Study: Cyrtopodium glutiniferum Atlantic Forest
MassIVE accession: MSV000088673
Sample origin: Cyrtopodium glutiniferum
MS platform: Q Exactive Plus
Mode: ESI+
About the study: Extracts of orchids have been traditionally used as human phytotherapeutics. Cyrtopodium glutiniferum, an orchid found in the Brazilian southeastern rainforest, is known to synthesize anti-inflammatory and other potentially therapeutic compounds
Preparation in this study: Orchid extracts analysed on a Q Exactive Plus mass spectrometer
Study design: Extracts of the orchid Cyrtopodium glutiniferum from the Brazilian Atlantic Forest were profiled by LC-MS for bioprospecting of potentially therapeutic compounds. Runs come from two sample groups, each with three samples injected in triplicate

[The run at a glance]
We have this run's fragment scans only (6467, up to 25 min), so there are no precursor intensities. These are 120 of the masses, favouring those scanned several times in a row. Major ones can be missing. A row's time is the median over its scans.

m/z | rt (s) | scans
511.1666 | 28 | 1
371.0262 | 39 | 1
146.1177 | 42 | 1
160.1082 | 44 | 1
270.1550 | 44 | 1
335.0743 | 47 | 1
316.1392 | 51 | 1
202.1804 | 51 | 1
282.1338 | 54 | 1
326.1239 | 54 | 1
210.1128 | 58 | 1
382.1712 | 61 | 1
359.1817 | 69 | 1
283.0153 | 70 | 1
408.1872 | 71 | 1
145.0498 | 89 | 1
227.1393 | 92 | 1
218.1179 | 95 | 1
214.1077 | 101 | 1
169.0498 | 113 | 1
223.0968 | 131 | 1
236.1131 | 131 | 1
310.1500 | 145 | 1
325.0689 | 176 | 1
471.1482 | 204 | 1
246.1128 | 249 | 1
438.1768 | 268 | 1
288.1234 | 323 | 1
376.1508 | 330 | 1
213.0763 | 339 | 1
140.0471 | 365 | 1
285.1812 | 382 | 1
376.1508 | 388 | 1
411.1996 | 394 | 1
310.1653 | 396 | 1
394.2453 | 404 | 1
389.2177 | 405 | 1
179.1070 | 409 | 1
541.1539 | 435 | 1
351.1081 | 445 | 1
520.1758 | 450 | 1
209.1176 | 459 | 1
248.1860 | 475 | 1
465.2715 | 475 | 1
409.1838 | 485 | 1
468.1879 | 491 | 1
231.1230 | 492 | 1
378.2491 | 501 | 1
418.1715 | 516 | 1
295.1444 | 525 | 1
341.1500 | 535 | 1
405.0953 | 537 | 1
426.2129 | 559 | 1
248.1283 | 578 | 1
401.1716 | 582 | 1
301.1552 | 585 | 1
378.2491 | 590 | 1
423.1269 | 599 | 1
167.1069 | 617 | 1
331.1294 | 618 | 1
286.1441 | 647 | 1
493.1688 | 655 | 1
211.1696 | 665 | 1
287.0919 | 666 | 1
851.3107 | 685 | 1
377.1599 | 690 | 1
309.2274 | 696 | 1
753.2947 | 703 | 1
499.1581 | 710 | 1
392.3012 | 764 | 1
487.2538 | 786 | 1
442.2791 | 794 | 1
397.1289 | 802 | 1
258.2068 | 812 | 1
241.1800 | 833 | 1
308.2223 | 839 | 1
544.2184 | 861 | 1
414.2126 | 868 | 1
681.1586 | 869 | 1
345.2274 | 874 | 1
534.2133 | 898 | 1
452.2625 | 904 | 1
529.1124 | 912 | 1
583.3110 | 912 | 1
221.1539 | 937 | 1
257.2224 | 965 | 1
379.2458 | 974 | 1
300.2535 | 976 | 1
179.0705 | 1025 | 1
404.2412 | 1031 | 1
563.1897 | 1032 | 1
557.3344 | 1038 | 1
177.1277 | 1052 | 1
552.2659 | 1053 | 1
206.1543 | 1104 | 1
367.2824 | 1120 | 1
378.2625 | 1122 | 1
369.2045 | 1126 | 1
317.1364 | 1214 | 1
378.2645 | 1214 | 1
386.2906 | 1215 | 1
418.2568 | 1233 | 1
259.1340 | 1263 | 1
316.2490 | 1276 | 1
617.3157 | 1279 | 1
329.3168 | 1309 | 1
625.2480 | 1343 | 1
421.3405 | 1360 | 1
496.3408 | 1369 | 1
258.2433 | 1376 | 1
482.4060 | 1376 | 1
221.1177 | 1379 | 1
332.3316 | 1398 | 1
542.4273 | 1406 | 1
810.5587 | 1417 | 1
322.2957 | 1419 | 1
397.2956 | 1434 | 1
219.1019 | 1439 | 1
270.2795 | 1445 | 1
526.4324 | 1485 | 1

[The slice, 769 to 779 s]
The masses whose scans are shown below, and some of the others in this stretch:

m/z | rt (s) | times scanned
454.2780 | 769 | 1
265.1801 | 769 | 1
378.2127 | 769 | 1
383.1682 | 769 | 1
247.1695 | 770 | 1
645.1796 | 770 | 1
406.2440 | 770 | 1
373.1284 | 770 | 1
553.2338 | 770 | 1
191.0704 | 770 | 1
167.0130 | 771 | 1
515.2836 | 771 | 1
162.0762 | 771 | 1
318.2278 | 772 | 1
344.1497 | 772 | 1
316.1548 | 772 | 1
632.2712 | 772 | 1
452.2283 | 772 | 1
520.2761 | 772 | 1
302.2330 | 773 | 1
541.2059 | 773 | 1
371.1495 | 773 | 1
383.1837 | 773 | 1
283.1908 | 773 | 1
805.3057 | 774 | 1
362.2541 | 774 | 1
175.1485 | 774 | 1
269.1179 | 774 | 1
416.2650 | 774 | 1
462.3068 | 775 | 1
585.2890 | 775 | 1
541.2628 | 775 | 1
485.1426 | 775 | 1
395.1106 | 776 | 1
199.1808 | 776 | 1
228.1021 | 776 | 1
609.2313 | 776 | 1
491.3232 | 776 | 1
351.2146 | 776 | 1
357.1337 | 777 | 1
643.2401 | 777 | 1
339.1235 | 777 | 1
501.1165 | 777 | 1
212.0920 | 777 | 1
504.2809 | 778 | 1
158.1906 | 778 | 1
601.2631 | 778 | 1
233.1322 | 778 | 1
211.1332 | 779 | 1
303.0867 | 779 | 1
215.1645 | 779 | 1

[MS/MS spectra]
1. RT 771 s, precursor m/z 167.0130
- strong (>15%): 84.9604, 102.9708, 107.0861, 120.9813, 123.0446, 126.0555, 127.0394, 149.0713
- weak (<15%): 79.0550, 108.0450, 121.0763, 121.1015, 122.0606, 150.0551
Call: No formula scored well. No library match.

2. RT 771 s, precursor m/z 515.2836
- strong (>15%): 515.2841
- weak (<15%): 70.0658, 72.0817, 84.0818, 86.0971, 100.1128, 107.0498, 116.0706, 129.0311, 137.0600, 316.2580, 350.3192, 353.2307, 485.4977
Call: Losses from the precursor: C6H10O5 to 353.2307. Fragments with one fitting formula: 107.0498 C7H7O+, 100.1128 C6H14N+, 86.0971 C5H12N+, 70.0658 C4H8N+. No formula scored well. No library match.

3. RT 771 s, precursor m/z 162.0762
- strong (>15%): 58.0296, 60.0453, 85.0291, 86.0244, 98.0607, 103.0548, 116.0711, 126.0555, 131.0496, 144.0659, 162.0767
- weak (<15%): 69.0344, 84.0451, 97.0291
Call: Assigned ions: 144.0659 C6H10NO3+, 60.0453 C2H6NO+. Ion formula C6H12NO4+; adduct and structure open.
Possible structures (probability):
2-amino-3,4,5,6-tetrahydroxyhexanal, NC(C=O)C(O)C(O)C(O)CO as [M+H-H2O]+: 11%
Glucosamine, NC1C(O)OC(CO)C(O)C1O as [M+H-H2O]+: 5%
3-amino-2,3-dideoxy-scyllo-inosose, NC1CC(=O)C(O)C(O)C1O as [M+H]+: 3%
not listed: 81%

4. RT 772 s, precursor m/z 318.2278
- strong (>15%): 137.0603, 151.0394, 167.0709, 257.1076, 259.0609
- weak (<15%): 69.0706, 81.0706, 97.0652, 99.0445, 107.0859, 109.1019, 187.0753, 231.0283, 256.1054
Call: Fragments with one fitting formula: 107.0859 C8H11+, 99.0445 C5H7O2+, 97.0652 C6H9O+, 81.0706 C6H9+, 69.0706 C5H9+. No formula scored well. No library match.

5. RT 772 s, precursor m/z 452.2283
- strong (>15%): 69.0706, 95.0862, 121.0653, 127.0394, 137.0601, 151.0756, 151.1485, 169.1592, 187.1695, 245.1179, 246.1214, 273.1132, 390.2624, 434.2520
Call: Fragments: 245.1179 C15H17O3+, 169.1592 C11H21O+, 151.1485 C11H19+, 95.0862 C7H11+. Ion C23H34NO8+, likely [M+NH4]+ of C23H30O8; structure open.

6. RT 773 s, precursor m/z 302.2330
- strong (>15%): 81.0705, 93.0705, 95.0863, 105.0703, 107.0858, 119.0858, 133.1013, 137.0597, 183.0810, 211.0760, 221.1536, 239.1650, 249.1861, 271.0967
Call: Fragments: 239.1650 C14H23O3+, 137.0597 C8H9O2+, 95.0863 C7H11+, 93.0705 C7H9+. Tentative composition C16H32NO4+.

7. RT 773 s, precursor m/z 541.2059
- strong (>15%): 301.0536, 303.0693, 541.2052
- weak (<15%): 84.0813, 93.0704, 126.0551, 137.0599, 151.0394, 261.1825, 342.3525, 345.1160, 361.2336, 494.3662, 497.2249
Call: Fragments with one fitting formula: 151.0394 C8H7O3+, 126.0551 C6H8NO2+, 93.0704 C7H9+, 84.0813 C5H10N+. Often a marker: 84.0813 (lysine or pipecolate immonium); isomers are possible. No formula scored well. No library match.

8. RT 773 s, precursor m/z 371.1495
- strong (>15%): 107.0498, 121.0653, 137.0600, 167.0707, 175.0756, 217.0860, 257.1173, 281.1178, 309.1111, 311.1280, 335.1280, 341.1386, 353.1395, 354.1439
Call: Losses from the precursor: H2O to 353.1395. Fragments: 353.1395 C21H21O5+, 121.0653 C8H9O+, 107.0498 C7H7O+. Ion C21H23O6+, likely [M+H]+ of C21H22O6; structure open.

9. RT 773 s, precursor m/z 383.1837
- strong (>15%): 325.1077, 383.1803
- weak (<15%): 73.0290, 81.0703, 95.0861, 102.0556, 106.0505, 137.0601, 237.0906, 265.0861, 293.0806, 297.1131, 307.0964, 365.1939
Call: Fragments with one fitting formula: 106.0505 C3H8NO3+, 102.0556 C4H8NO2+, 95.0861 C7H11+, 81.0703 C6H9+, 73.0290 C3H5O2+. No formula scored well. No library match.

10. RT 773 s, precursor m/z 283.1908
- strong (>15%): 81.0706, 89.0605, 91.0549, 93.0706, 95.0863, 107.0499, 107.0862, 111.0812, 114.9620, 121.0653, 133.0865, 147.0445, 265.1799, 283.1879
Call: Losses from the precursor: H2O to 265.1799. Ion C16H27O4+, likely [M+H]+ of C16H26O4; structure open.

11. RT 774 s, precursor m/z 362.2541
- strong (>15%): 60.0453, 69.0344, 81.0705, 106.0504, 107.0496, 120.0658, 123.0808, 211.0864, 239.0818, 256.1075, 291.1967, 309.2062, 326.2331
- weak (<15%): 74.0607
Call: Losses from the precursor: 2 H2O to 326.2331. Tentative composition C18H36NO6+.

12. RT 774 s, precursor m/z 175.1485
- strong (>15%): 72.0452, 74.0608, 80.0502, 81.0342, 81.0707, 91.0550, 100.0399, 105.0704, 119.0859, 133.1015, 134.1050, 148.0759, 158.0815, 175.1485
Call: Losses from the precursor: C3H6 to 133.1015, C4H8 to 119.0859. Fragments with one fitting formula: 133.1015 C10H13+, 119.0859 C9H11+, 105.0704 C8H9+, 91.0550 C7H7+, 81.0707 C6H9+. Often a marker: 91.0550 (benzyl or tropylium); isomers are possible. No formula scored well. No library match.

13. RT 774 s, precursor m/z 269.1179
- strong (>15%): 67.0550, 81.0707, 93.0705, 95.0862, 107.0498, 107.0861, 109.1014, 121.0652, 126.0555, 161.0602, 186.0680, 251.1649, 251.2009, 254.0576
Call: Fragments: 161.0602 C10H9O2+, 121.0652 C8H9O+, 107.0498 C7H7O+. Ion C17H17O3+, likely [M+H]+ of C17H16O3; structure open.

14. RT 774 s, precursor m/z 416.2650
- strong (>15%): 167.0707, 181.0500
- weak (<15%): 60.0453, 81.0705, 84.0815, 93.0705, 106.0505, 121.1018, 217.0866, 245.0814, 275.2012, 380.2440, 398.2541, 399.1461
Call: Assigned ions: 380.2440 C21H34NO5+, 181.0500 C9H9O4+, 167.0707 C9H11O3+, 106.0505 C3H8NO3+, 84.0815 C5H10N+, 60.0453 C2H6NO+. Ion C21H38NO7+, likely [M+H]+ of C21H37NO7; structure open.

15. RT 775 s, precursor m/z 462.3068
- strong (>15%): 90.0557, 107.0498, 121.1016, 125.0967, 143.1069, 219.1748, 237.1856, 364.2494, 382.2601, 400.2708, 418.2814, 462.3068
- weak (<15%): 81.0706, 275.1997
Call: Tentative composition C23H44NO8+. The call may need more than this one scan.

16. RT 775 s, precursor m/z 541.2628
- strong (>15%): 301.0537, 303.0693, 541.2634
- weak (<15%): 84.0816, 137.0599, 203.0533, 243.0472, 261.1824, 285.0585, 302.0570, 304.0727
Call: Fragments: 303.0693 C10H16NaO9+, 301.0537 C10H14NaO9+. Ion C25H42NaO11+, likely [M+Na]+ of C25H42O11; structure open.

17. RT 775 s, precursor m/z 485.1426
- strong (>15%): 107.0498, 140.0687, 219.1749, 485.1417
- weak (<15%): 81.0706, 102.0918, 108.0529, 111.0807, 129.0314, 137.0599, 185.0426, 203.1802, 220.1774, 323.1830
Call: Fragments with one fitting formula: 107.0498 C7H7O+, 102.0918 C5H12NO+. No formula scored well. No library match.

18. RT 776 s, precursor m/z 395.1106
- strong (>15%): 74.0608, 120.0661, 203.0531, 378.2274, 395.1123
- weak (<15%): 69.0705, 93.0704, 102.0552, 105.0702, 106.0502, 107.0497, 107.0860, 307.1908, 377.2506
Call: Tentative composition C20H20NaO7+. A better scan would help confirm this.

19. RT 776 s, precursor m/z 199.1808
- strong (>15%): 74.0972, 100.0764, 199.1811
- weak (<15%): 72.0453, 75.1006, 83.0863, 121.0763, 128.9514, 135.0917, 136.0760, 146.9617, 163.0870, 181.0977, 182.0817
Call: Ion C11H23N2O+, likely [M+H]+ of C11H22N2O; structure open.
Possible structures for C11H22N2O [M+H]+ (probability):
3-cyclohexyl-1,1-diethylurea, CCN(CC)C(=O)NC1CCCCC1: 17%
3-(cyclopentylmethyl)-1,1-diethylurea, CCN(CC)C(=O)NCC1CCCC1: 5%
not listed: 78%

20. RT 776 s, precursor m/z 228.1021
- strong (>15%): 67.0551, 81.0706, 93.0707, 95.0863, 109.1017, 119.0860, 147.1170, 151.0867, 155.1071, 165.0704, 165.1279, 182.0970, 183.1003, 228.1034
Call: Losses from the precursor: CH2O2 to 182.0970. Peaks explained: 182.0970 C13H12N+, 165.0704 C13H9+, 119.0860 C9H11+, 93.0707 C7H9+, 81.0706 C6H9+, 67.0551 C5H7+. Ion C14H14NO2+, likely [M+H]+ of C14H13NO2; structure open.

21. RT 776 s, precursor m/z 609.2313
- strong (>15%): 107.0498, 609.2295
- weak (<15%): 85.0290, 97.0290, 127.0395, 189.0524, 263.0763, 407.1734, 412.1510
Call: Fragments: 189.0524 C9H10NaO3+, 107.0498 C7H7O+. Ion C31H38NaO11+, likely [M+Na]+ of C31H38O11; structure open.

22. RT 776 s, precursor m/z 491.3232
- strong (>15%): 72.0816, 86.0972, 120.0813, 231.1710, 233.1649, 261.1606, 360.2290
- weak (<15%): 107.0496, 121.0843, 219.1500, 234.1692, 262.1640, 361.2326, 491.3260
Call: Ion C26H43N4O5+, likely [M+H]+ of C26H42N4O5; structure open.

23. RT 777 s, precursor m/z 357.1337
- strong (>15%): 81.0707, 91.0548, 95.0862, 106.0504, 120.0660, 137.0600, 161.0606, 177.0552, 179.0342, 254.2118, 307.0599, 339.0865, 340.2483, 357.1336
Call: Peaks explained: 177.0552 C10H9O3+, 137.0600 C8H9O2+. Tentative composition C20H21O6+.

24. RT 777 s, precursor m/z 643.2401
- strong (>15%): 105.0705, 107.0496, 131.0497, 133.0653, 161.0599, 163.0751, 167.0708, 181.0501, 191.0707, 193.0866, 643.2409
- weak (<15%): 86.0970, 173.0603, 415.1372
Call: Fragments with one fitting formula: 107.0496 C7H7O+, 105.0705 C8H9+, 86.0970 C5H12N+. No formula scored well. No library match.

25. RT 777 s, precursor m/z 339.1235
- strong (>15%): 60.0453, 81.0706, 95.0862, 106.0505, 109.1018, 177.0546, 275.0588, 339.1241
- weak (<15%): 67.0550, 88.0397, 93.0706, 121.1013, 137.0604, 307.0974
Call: Ion formula C20H19O5+; adduct and structure open. A better scan would help confirm this.

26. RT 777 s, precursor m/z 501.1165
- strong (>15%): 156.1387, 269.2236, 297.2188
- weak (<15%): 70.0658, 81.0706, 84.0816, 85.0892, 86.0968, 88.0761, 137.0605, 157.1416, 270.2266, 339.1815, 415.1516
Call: Fragments with one fitting formula: 156.1387 C9H18NO+, 137.0605 C8H9O2+, 86.0968 C5H12N+. No formula scored well. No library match.

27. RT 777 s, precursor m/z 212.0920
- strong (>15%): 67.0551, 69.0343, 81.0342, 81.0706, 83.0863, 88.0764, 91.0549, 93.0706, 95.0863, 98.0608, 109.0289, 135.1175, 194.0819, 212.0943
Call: Losses from the precursor: H2O to 194.0819. Fragments with one fitting formula: 98.0608 C5H8NO+, 91.0549 C7H7+, 88.0764 C4H10NO+, 81.0706 C6H9+, 81.0342 C5H5O+. Often a marker: 91.0549 (benzyl or tropylium); isomers are possible. No formula scored well. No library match.

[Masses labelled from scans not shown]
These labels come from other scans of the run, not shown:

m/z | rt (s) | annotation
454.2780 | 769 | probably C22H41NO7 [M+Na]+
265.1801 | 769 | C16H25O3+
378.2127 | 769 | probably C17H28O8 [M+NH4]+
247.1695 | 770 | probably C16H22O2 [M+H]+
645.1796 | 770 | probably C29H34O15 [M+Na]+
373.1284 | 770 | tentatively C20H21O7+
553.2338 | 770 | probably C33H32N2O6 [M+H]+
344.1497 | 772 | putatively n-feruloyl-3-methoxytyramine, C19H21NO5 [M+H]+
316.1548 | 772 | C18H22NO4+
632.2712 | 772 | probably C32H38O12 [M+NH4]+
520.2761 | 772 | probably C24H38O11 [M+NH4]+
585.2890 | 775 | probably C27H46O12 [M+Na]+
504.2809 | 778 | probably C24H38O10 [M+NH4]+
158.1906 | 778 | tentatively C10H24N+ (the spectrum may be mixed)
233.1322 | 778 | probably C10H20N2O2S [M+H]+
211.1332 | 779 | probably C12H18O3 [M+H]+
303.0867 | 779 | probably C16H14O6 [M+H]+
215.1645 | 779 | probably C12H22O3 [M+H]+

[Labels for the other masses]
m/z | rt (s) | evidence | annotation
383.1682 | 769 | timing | probably [M+Na]+ of the molecule that gives 378.2127 (C17H28O8)
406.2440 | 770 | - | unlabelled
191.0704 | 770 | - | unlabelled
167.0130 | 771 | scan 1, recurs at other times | unlabelled (perhaps background, or a peak's tail)
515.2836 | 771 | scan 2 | unlabelled
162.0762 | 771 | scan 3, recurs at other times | C6H12NO4+ (perhaps background, or a peak's tail)
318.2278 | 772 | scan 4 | unlabelled
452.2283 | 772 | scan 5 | probably C23H30O8 [M+NH4]+
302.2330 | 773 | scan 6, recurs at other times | tentatively C16H32NO4+ (perhaps background, or a peak's tail)
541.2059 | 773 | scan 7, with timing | probably [M+K]+ of the molecule that gives 520.2761 (C24H38O11)
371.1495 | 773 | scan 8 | probably C21H22O6 [M+H]+
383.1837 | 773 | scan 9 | unlabelled
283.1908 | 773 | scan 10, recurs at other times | probably C16H26O4 [M+H]+ (perhaps background, or a peak's tail)
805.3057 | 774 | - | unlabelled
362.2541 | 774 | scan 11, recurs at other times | tentatively C18H36NO6+ (perhaps background, or a peak's tail)
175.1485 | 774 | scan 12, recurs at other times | unlabelled (perhaps background, or a peak's tail)
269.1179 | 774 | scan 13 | probably C17H16O3 [M+H]+
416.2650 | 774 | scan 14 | probably C21H37NO7 [M+H]+
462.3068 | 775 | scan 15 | tentatively C23H44NO8+
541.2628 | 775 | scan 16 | probably C25H42O11 [M+Na]+
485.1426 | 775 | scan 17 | unlabelled
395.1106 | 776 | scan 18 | tentatively C20H20NaO7+
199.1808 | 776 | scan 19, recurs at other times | probably C11H22N2O [M+H]+ (perhaps background, or a peak's tail)
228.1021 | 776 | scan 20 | probably C14H13NO2 [M+H]+
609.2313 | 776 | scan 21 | probably C31H38O11 [M+Na]+
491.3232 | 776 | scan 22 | probably C26H42N4O5 [M+H]+
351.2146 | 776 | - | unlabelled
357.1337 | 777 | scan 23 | tentatively C20H21O6+
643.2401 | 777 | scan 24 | unlabelled
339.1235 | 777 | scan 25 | probably C20H19O5+
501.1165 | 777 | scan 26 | unlabelled
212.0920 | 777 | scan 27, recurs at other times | unlabelled (perhaps background, or a peak's tail)
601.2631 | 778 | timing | probably [M+K]+ of the molecule that gives 585.2890 (C27H46O12)

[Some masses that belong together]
- At 769 s, 2 masses probably come from one molecule, C17H28O8: 378.2127 [M+NH4]+ and 383.1682 [M+Na]+.
- At 772 s, 2 masses probably come from one molecule, C24H38O11: 520.2761 [M+NH4]+ and 541.2059 [M+K]+.
- At 775 s, 2 masses probably come from one molecule, C27H46O12: 585.2890 [M+Na]+ and 601.2631 [M+K]+.